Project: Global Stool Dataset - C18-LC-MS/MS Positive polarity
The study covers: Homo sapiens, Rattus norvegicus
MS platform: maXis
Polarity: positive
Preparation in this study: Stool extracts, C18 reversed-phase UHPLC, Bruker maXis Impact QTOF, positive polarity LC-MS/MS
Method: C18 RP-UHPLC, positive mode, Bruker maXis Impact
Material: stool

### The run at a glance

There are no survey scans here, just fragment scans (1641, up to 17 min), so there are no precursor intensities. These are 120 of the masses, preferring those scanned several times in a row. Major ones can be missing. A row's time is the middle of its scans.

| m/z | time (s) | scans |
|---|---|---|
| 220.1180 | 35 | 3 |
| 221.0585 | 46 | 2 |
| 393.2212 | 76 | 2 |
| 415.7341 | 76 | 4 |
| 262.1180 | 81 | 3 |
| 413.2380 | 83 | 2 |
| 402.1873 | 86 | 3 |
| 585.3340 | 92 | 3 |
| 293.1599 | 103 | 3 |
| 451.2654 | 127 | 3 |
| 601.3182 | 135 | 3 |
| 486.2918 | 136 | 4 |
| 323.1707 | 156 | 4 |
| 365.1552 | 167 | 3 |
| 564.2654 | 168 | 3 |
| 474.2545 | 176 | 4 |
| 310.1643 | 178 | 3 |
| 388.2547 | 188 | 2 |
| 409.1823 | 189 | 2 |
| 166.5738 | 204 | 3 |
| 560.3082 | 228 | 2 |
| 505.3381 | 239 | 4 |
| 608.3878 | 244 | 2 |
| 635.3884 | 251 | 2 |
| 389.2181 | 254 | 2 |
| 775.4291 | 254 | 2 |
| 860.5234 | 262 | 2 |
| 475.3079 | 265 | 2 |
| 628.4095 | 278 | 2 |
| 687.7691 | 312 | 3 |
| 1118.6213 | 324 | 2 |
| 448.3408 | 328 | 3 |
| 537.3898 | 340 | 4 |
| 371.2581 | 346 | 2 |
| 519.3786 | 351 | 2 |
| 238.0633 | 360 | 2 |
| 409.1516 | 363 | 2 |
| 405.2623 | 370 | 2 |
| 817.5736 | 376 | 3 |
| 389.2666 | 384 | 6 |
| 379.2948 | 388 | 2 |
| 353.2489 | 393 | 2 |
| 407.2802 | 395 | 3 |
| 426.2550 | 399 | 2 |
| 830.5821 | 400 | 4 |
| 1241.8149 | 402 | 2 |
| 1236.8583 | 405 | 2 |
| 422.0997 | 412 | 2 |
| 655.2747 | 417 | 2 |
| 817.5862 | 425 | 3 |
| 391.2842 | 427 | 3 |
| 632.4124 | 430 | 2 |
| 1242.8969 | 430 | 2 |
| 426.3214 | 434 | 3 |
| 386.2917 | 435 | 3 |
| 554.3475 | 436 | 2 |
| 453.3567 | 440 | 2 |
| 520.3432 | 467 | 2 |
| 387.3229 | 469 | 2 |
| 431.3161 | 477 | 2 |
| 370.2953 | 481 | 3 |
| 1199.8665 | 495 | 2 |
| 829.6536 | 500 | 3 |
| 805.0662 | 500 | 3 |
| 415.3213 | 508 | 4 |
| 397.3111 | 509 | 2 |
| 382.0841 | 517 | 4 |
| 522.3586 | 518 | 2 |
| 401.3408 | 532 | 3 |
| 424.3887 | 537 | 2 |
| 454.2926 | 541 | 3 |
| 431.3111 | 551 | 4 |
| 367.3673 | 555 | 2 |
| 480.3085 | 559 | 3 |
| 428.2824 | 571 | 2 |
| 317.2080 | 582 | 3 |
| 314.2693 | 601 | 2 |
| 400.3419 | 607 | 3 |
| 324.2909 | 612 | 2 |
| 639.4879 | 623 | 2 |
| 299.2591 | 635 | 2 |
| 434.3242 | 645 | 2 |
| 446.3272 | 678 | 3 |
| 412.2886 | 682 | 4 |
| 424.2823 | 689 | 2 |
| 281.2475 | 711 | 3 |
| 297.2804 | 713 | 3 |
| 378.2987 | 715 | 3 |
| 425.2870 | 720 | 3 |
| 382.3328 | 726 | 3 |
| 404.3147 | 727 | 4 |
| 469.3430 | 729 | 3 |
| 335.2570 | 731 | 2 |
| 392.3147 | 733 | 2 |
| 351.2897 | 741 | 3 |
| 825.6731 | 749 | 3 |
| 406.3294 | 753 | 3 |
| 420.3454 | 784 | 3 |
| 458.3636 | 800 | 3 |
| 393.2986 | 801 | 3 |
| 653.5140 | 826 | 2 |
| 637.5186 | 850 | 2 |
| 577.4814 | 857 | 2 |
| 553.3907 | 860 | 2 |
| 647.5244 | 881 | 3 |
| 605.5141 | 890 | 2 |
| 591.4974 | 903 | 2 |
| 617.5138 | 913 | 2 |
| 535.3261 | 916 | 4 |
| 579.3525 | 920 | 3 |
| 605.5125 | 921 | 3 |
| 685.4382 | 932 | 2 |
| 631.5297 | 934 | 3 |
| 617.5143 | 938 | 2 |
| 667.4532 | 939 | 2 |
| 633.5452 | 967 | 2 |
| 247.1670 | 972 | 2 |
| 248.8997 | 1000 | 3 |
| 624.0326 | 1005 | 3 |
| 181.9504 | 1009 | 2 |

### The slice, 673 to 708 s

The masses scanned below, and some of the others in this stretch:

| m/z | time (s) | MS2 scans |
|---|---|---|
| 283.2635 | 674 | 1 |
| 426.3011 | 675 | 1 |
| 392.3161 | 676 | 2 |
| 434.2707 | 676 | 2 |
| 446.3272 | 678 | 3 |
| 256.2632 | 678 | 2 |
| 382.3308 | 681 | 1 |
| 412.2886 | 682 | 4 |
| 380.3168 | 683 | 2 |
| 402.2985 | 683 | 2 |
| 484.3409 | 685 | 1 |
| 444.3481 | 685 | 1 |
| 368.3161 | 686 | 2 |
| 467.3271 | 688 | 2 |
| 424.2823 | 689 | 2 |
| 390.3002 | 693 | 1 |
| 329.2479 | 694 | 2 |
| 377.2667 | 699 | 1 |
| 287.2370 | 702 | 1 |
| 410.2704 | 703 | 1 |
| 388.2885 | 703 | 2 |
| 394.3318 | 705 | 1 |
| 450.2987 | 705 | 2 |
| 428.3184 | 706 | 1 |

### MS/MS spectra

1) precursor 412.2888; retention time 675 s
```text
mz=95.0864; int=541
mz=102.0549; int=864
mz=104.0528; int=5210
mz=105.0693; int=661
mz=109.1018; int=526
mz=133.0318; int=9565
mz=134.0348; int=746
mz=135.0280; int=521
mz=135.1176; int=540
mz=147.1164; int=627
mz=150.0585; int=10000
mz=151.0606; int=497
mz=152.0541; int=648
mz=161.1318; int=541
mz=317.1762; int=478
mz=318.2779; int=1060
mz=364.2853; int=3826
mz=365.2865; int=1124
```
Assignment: A weak lead: FA 18:2 amide of methionine, C23H41NO3S, [M+H]+. (p = 0.60).
Annotated peaks: m/z 95.0864 C7H11+; m/z 102.0549 C4H8NO2+; m/z 104.0528 C4H10NS+; m/z 105.0693 C8H9+; m/z 109.1018 C8H13+; m/z 133.0318 C5H9O2S+; m/z 135.1176 C10H15+; m/z 147.1164 C11H15+; m/z 150.0585 C5H12NO2S+; m/z 152.0541 C8H10NS+; m/z 161.1318 C12H17+; m/z 318.2779 C21H36NO+ (loss of C2H6O2S); m/z 364.2853 C22H38NO3+ (loss of CH4S)

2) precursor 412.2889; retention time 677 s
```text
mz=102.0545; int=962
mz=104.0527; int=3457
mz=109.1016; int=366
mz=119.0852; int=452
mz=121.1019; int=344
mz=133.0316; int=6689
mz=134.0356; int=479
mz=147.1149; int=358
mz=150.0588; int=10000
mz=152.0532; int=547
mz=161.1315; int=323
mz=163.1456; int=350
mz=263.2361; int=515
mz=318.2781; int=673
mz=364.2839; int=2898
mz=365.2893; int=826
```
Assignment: A weak lead: FA 18:2 amide of methionine, C23H41NO3S, [M+H]+. (p = 0.60).
Annotated peaks: m/z 102.0545 C4H8NO2+; m/z 104.0527 C4H10NS+; m/z 119.0852 C9H11+; m/z 133.0316 C5H9O2S+; m/z 150.0588 C5H12NO2S+; m/z 152.0532 C8H10NS+; m/z 263.2361 C18H31O+; m/z 318.2781 C21H36NO+ (loss of C2H6O2S); m/z 364.2839 C22H38NO3+ (loss of CH4S)

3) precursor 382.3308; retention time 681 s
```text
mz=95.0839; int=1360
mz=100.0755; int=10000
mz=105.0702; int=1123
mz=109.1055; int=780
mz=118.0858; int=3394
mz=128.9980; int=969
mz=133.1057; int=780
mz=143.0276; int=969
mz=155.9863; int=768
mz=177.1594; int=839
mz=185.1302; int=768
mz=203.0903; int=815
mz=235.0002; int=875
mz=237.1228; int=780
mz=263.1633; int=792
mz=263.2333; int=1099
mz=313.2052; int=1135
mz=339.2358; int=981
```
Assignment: Tentative composition C23H44NO3+. (p = 0.88).
Annotated peaks: m/z 100.0755 C5H10NO+; m/z 105.0702 C8H9+; m/z 118.0858 C5H12NO2+

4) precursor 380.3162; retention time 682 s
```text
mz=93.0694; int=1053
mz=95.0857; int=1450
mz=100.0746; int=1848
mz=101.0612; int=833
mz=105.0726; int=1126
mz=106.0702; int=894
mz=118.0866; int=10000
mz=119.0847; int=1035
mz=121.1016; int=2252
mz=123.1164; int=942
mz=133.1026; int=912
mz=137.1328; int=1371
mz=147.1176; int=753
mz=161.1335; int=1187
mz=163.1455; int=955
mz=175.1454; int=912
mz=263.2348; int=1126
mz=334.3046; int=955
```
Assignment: A weak lead: FA 18:2 amide of norvaline, C23H41NO3, [M+H]+. (p = 0.53).
Annotated peaks: m/z 93.0694 C7H9+; m/z 95.0857 C7H11+; m/z 100.0746 C5H10NO+; m/z 118.0866 C5H12NO2+; m/z 119.0847 C9H11+; m/z 121.1016 C9H13+; m/z 123.1164 C9H15+; m/z 137.1328 C10H17+; m/z 147.1176 C11H15+; m/z 161.1335 C12H17+; m/z 263.2348 C18H31O+

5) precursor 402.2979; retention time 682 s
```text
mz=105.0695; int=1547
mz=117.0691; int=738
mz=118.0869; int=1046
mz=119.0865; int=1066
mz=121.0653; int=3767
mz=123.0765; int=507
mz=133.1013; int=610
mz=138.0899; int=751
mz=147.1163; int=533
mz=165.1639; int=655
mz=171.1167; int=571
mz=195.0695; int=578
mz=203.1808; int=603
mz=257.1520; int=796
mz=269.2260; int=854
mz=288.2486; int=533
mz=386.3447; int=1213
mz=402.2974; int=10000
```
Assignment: Comes out with scan 4, and the two masses fit one molecule, C23H41NO3, as [M+H]+ there and [M+Na]+ here. Going by this scan only: C25H40NO3+; most likely C25H39NO3 as [M+H]+. No structure assigned. A better scan would help confirm this. (p = 0.76).
Annotated peaks: m/z 105.0695 C8H9+; m/z 117.0691 C9H9+; m/z 118.0869 C5H12NO2+; m/z 119.0865 C9H11+; m/z 121.0653 C8H9O+; m/z 133.1013 C10H13+; m/z 138.0899 C8H12NO+; m/z 147.1163 C11H15+; m/z 165.1639 C12H21+; m/z 171.1167 C13H15+; m/z 203.1808 C15H23+; m/z 257.1520 C17H21O2+; m/z 269.2260 C20H29+; m/z 402.2974 precursor

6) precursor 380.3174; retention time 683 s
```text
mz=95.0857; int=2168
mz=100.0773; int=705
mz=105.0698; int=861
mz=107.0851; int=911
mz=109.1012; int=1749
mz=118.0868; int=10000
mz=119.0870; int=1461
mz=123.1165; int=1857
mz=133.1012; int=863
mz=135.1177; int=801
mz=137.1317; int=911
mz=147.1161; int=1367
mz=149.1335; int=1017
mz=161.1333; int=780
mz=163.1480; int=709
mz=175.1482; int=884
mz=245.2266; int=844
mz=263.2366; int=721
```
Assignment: A weak lead: FA 18:2 amide of norvaline, C23H41NO3, [M+H]+. (p = 0.55).
Annotated peaks: m/z 95.0857 C7H11+; m/z 105.0698 C8H9+; m/z 107.0851 C8H11+; m/z 109.1012 C8H13+; m/z 118.0868 C5H12NO2+; m/z 123.1165 C9H15+; m/z 133.1012 C10H13+; m/z 135.1177 C10H15+; m/z 137.1317 C10H17+; m/z 147.1161 C11H15+; m/z 149.1335 C11H17+; m/z 161.1333 C12H17+; m/z 163.1480 C12H19+; m/z 175.1482 C13H19+; m/z 245.2266 C18H29+; m/z 263.2366 C18H31O+

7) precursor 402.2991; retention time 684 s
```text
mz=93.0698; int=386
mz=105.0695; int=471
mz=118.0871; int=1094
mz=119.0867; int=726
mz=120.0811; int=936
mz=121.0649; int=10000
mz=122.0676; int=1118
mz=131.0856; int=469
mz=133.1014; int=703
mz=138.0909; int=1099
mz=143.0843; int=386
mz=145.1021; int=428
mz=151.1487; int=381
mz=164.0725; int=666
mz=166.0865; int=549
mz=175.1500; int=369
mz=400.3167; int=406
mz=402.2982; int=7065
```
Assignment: Appears at about the same time as scan 4, and the two masses fit one molecule, C23H41NO3, as [M+H]+ there and [M+Na]+ here. From this scan alone: C25H40NO3+; most likely C25H39NO3 as [M+H]+. No structure assigned. (p = 0.82).
Annotated peaks: m/z 105.0695 C8H9+; m/z 118.0871 C5H12NO2+; m/z 119.0867 C9H11+; m/z 120.0811 C8H10N+; m/z 121.0649 C8H9O+; m/z 131.0856 C10H11+; m/z 133.1014 C10H13+; m/z 138.0909 C8H12NO+; m/z 145.1021 C11H13+; m/z 166.0865 C9H12NO2+; m/z 402.2982 precursor

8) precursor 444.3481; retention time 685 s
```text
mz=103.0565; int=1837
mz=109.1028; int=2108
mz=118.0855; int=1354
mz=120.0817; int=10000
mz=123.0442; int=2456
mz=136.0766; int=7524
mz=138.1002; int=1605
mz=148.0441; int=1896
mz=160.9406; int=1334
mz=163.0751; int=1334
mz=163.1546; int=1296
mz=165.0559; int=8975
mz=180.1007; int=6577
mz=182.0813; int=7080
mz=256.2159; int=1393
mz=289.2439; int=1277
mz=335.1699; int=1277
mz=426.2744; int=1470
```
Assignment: C28H46NO3+; most likely C28H45NO3 as [M+H]+. No structure assigned. (p = 0.74). Likely class: Carboxylic acids and derivatives.
Annotated peaks: m/z 118.0855 C5H12NO2+; m/z 120.0817 C8H10N+; m/z 123.0442 C7H7O2+; m/z 136.0766 C8H10NO+; m/z 163.0751 C10H11O2+; m/z 165.0559 C9H9O3+; m/z 180.1007 C10H14NO2+; m/z 182.0813 C9H12NO3+

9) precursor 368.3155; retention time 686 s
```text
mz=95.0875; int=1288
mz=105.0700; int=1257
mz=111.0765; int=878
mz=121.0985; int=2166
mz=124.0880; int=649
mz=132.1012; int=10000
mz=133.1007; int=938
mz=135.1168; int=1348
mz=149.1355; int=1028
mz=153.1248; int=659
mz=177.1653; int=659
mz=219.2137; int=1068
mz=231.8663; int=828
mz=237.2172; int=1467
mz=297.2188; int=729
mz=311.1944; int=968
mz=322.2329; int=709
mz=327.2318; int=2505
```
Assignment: Composition C22H42NO3+; not identified further. (p = 0.91). Likely class: Carboxylic acids and derivatives.
Annotated peaks: m/z 105.0700 C8H9+; m/z 132.1012 C6H14NO2+; m/z 133.1007 C10H13+; m/z 135.1168 C10H15+
Possible structures for C22H41NO3 [M+H]+ (probability): 7% N-[(Z)-hexadec-9-enoyl]valine methyl ester (Z9-C16:1-NAVME), CCCCCCC=CCCCCCCCC(=O)NC(C(=O)OC)C(C)C; 93% not listed

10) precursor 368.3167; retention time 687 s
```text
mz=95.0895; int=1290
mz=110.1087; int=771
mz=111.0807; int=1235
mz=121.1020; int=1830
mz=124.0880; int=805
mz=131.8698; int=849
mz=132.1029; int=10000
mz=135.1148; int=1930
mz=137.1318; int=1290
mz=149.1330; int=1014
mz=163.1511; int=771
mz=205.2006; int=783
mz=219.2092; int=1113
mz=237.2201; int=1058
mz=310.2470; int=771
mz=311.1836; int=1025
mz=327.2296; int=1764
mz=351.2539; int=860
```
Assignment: Composition C22H42NO3+; not identified further. (p = 0.91).
Annotated peaks: m/z 111.0807 C7H11O+; m/z 121.1020 C9H13+; m/z 132.1029 C6H14NO2+; m/z 137.1318 C10H17+; m/z 149.1330 C11H17+; m/z 219.2092 C16H27+; m/z 237.2201 C16H29O+

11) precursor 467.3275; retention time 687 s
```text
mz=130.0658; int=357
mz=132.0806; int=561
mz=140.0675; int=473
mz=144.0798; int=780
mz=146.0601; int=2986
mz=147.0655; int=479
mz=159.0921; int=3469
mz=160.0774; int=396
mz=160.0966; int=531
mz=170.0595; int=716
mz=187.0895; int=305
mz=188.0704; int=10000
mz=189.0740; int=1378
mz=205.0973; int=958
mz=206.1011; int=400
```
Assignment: [M+H]+ of FA 18:2 amide of tryptophan, C29H42N2O3; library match, given at the level the spectrum supports. The chain is known only by its carbons and double bonds.
Annotated peaks: m/z 130.0658 C9H8N+; m/z 132.0806 C9H10N+; m/z 144.0798 C10H10N+; m/z 146.0601 C9H8NO+; m/z 159.0921 C10H11N2+; m/z 170.0595 C11H8NO+; m/z 188.0704 C11H10NO2+; m/z 205.0973 C11H13N2O2+

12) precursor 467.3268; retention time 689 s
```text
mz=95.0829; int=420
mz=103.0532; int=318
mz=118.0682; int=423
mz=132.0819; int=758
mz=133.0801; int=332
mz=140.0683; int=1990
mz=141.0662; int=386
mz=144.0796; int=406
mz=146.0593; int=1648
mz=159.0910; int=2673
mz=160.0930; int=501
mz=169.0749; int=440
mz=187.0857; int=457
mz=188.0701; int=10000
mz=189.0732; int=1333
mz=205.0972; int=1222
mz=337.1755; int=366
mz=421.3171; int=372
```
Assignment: C29H42N2O3, [M+H]+: FA 18:2 amide of tryptophan or an isomer (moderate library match).
Annotated peaks: m/z 132.0819 C9H10N+; m/z 144.0796 C10H10N+; m/z 146.0593 C9H8NO+; m/z 159.0910 C10H11N2+; m/z 187.0857 C11H11N2O+; m/z 188.0701 C11H10NO2+; m/z 205.0972 C11H13N2O2+; m/z 421.3171 C28H41N2O+ (loss of CH2O2)

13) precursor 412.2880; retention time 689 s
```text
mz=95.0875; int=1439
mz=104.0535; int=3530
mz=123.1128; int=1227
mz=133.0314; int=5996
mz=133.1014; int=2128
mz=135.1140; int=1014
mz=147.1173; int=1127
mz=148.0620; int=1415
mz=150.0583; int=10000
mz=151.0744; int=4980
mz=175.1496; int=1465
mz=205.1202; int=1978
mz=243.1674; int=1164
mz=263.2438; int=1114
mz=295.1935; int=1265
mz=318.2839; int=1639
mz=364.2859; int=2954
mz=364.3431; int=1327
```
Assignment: Likely the lipid FA 18:2 amide of methionine (C23H41NO3S, [M+H]+). (p = 0.76).
Annotated peaks: m/z 104.0535 C4H10NS+; m/z 133.0314 C5H9O2S+; m/z 133.1014 C10H13+; m/z 147.1173 C11H15+; m/z 150.0583 C5H12NO2S+; m/z 151.0744 C9H11O2+; m/z 175.1496 C10H23S+; m/z 205.1202 C13H17O2+

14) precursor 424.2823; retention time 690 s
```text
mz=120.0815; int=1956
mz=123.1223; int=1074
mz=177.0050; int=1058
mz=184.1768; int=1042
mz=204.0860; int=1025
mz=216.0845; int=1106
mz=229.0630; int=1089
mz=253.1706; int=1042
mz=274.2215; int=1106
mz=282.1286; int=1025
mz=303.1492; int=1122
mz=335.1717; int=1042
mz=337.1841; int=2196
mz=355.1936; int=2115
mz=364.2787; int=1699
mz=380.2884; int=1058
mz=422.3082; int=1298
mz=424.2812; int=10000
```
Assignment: Tentative composition C25H39NNaO3+. Another ion of the same compound would help confirm this. Some main peaks are unassigned, so the spectrum may be mixed.

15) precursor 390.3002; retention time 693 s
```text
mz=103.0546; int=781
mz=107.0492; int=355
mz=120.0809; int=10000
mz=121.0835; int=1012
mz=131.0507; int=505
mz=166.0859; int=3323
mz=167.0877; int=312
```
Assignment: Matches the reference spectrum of Phe-C15:0. Formula C24H39NO3, ion [M+H]+, structure CCCCCCCCCCCCCCC(=O)NC(Cc1ccccc1)C(=O)O. Chain isomers are possible.
Annotated peaks: m/z 103.0546 C8H7+; m/z 107.0492 C7H7O+; m/z 120.0809 C8H10N+; m/z 166.0859 C9H12NO2+

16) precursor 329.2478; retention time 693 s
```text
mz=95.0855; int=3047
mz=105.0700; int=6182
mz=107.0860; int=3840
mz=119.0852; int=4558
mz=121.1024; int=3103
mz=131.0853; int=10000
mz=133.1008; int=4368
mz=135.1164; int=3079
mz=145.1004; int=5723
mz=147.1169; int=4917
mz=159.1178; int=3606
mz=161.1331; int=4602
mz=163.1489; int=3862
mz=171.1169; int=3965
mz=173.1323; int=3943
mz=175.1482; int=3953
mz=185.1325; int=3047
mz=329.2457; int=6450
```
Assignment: Level 3: C22H32O2 | [M+H]+ | FA 22:6 or isomer.
Annotated peaks: m/z 95.0855 C7H11+; m/z 105.0700 C8H9+; m/z 107.0860 C8H11+; m/z 119.0852 C9H11+; m/z 121.1024 C9H13+; m/z 131.0853 C10H11+; m/z 133.1008 C10H13+; m/z 135.1164 C10H15+; m/z 145.1004 C11H13+; m/z 147.1169 C11H15+; m/z 159.1178 C12H15+; m/z 161.1331 C12H17+; m/z 163.1489 C12H19+; m/z 171.1169 C13H15+; m/z 173.1323 C13H17+; m/z 175.1482 C13H19+; m/z 185.1325 C14H17+; m/z 329.2457 precursor

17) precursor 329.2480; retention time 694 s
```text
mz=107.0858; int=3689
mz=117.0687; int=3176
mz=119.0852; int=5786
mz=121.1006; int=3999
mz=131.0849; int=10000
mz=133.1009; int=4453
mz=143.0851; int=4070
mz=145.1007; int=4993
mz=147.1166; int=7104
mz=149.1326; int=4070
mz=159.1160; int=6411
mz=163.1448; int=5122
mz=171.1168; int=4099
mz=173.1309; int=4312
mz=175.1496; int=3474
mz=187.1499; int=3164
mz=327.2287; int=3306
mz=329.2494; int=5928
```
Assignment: [M+H]+ of C22H32O2. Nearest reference: FA 22:6; the fit is partial.
Annotated peaks: m/z 107.0858 C8H11+; m/z 117.0687 C9H9+; m/z 119.0852 C9H11+; m/z 121.1006 C9H13+; m/z 131.0849 C10H11+; m/z 133.1009 C10H13+; m/z 143.0851 C11H11+; m/z 145.1007 C11H13+; m/z 147.1166 C11H15+; m/z 149.1326 C11H17+; m/z 159.1160 C12H15+; m/z 171.1168 C13H15+; m/z 173.1309 C13H17+; m/z 329.2494 precursor

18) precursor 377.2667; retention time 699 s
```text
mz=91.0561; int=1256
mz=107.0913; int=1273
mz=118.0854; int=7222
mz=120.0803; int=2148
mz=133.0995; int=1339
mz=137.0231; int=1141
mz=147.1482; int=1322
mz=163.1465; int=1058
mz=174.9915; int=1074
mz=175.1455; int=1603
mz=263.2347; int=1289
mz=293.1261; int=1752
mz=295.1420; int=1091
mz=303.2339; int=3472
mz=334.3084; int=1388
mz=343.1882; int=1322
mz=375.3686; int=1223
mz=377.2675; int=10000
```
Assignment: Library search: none. Formula: undetermined. Low-mass fragments fit 147.1482 C7H19N2O+, 118.0854 C5H12NO2+.

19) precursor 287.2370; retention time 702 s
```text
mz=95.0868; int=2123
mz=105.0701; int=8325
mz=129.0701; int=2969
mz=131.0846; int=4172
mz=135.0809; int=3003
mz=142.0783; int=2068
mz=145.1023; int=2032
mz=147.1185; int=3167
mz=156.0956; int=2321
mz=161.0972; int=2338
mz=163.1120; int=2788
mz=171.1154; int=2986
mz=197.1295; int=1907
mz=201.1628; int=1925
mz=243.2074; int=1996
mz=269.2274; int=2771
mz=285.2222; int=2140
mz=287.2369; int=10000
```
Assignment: Composition C20H31O+; not identified further. (p = 1.00).
Annotated peaks: m/z 95.0868 C7H11+; m/z 105.0701 C8H9+; m/z 129.0701 C10H9+; m/z 131.0846 C10H11+; m/z 135.0809 C9H11O+; m/z 145.1023 C11H13+; m/z 161.0972 C11H13O+; m/z 163.1120 C11H15O+; m/z 171.1154 C13H15+; m/z 201.1628 C15H21+ (loss of C5H10O); m/z 269.2274 C20H29+ (loss of H2O); m/z 287.2369 precursor

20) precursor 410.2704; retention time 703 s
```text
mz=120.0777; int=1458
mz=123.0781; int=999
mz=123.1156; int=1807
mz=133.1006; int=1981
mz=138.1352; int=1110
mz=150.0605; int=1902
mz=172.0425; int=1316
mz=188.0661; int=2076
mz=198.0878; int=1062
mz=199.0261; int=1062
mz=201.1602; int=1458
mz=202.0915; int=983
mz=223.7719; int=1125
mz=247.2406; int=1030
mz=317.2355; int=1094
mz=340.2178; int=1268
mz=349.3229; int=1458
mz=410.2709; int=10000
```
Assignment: Tentative composition C21H41NNaO3S+. Another ion of the same compound would help confirm this. (p = 0.83).
Annotated peaks: m/z 120.0777 C6H11NNa+; m/z 123.0781 C6H12NaO+; m/z 133.1006 C10H13+; m/z 172.0425 C7H10NO2S+; m/z 410.2709 precursor

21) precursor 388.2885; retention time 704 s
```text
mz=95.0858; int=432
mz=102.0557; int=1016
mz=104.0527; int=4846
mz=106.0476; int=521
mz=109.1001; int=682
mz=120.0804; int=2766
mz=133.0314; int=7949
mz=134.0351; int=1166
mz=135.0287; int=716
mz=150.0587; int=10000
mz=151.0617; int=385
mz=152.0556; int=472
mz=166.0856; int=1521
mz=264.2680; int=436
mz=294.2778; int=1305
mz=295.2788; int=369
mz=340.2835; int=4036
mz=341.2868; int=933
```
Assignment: Met-C16:0, C21H41NO3S, [M+H]+, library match (level 2). SMILES CCCCCCCCCCCCCCCC(=O)NC(CCSC)C(=O)O Chain isomers are possible.
Annotated peaks: m/z 95.0858 C7H11+; m/z 102.0557 C4H8NO2+; m/z 104.0527 C4H10NS+; m/z 109.1001 C8H13+; m/z 133.0314 C5H9O2S+; m/z 150.0587 C5H12NO2S+; m/z 264.2680 C18H34N+; m/z 294.2778 C19H36NO+ (loss of C2H6O2S); m/z 340.2835 C20H38NO3+ (loss of CH4S)

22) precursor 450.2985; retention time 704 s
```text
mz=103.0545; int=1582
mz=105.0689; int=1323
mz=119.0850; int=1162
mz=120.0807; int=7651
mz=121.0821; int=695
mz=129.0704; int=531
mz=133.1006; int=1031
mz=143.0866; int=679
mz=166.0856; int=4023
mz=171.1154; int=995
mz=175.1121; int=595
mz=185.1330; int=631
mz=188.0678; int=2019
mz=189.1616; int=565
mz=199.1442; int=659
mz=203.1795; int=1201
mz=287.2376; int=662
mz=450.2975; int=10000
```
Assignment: Tentative composition C27H41NNaO3+. Another ion of the same compound would help confirm this. (p = 0.69).
Annotated peaks: m/z 103.0545 C8H7+; m/z 105.0689 C8H9+; m/z 119.0850 C9H11+; m/z 120.0807 C8H10N+; m/z 129.0704 C10H9+; m/z 133.1006 C10H13+; m/z 143.0866 C11H11+; m/z 166.0856 C9H12NO2+; m/z 175.1121 C12H15O+; m/z 185.1330 C14H17+; m/z 188.0678 C9H11NNaO2+; m/z 203.1795 C15H23+; m/z 287.2376 C20H31O+; m/z 450.2975 precursor

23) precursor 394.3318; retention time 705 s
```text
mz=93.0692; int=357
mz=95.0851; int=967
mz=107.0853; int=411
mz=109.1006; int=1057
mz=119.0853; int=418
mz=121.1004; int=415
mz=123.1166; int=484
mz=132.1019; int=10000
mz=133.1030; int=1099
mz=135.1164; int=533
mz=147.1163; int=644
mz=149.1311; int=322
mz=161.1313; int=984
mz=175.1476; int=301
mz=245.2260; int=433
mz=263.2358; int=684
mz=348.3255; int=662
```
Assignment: Likely the lipid FA 18:2 amide of leucine (C24H43NO3, [M+H]+). (p = 0.70).
Annotated peaks: m/z 95.0851 C7H11+; m/z 107.0853 C8H11+; m/z 109.1006 C8H13+; m/z 119.0853 C9H11+; m/z 121.1004 C9H13+; m/z 123.1166 C9H15+; m/z 132.1019 C6H14NO2+; m/z 135.1164 C10H15+; m/z 147.1163 C11H15+; m/z 161.1313 C12H17+; m/z 245.2260 C18H29+; m/z 263.2358 C18H31O+; m/z 348.3255 C23H42NO+ (loss of CH2O2)

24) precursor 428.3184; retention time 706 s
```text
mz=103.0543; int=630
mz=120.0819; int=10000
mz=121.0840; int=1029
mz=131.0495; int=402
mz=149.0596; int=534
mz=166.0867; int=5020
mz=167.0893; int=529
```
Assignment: FA 18:2 amide of phenylalanine, C27H41NO3, [M+H]+ (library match).
Annotated peaks: m/z 103.0543 C8H7+; m/z 120.0819 C8H10N+; m/z 131.0495 C9H7O+; m/z 149.0596 C9H9O2+; m/z 166.0867 C9H12NO2+

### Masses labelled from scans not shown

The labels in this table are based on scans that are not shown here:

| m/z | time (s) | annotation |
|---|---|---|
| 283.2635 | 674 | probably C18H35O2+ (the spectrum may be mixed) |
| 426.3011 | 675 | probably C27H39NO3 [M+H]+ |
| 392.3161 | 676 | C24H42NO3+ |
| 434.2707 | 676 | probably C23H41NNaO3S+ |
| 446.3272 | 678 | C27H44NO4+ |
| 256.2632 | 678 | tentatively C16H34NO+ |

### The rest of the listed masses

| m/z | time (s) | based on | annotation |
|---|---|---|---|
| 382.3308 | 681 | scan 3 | tentatively C23H44NO3+ |
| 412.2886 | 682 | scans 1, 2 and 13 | likely FA 18:2 amide of methionine, C23H41NO3S [M+H]+ |
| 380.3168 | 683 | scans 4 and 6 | tentatively FA 18:2 amide of norvaline, C23H41NO3 [M+H]+ |
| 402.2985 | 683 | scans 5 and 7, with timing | probably C25H39NO3 [M+H]+, though it may just be [M+Na]+ of the molecule that gives 380.3168 (tentatively FA 18:2 amide of norvaline) |
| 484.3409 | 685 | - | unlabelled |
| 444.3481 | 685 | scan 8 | probably C28H45NO3 [M+H]+ |
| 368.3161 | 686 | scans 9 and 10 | C22H42NO3+ |
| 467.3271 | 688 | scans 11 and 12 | putatively FA 18:2 amide of tryptophan, C29H42N2O3 [M+H]+ |
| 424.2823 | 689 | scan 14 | tentatively C25H39NNaO3+ (the spectrum may be mixed) |
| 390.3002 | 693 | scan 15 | putatively Phe-C15:0 or an isomer, C24H39NO3 [M+H]+ |
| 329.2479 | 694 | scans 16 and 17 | tentatively FA 22:6 or an isomer, C22H32O2 [M+H]+ |
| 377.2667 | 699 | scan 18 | unlabelled |
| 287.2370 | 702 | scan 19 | C20H31O+ |
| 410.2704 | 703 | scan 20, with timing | probably [M+Na]+ of the molecule that gives 388.2885 (putatively Met-C16:0 or an isomer) |
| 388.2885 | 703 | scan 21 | putatively Met-C16:0 or an isomer, C21H41NO3S [M+H]+ |
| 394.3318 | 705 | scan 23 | likely FA 18:2 amide of leucine, C24H43NO3 [M+H]+ |
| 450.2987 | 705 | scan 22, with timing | probably [M+Na]+ of the molecule that gives 428.3184 (putatively FA 18:2 amide of phenylalanine) |
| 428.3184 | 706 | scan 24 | putatively FA 18:2 amide of phenylalanine, C27H41NO3 [M+H]+ |

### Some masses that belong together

- At 703 s, 2 masses probably come from one molecule, putatively Met-C16:0 or an isomer (C21H41NO3S): 388.2885 [M+H]+ and 410.2704 [M+Na]+.
- At 706 s, 2 masses probably come from one molecule, putatively FA 18:2 amide of phenylalanine (C27H41NO3): 428.3184 [M+H]+ and 450.2987 [M+Na]+.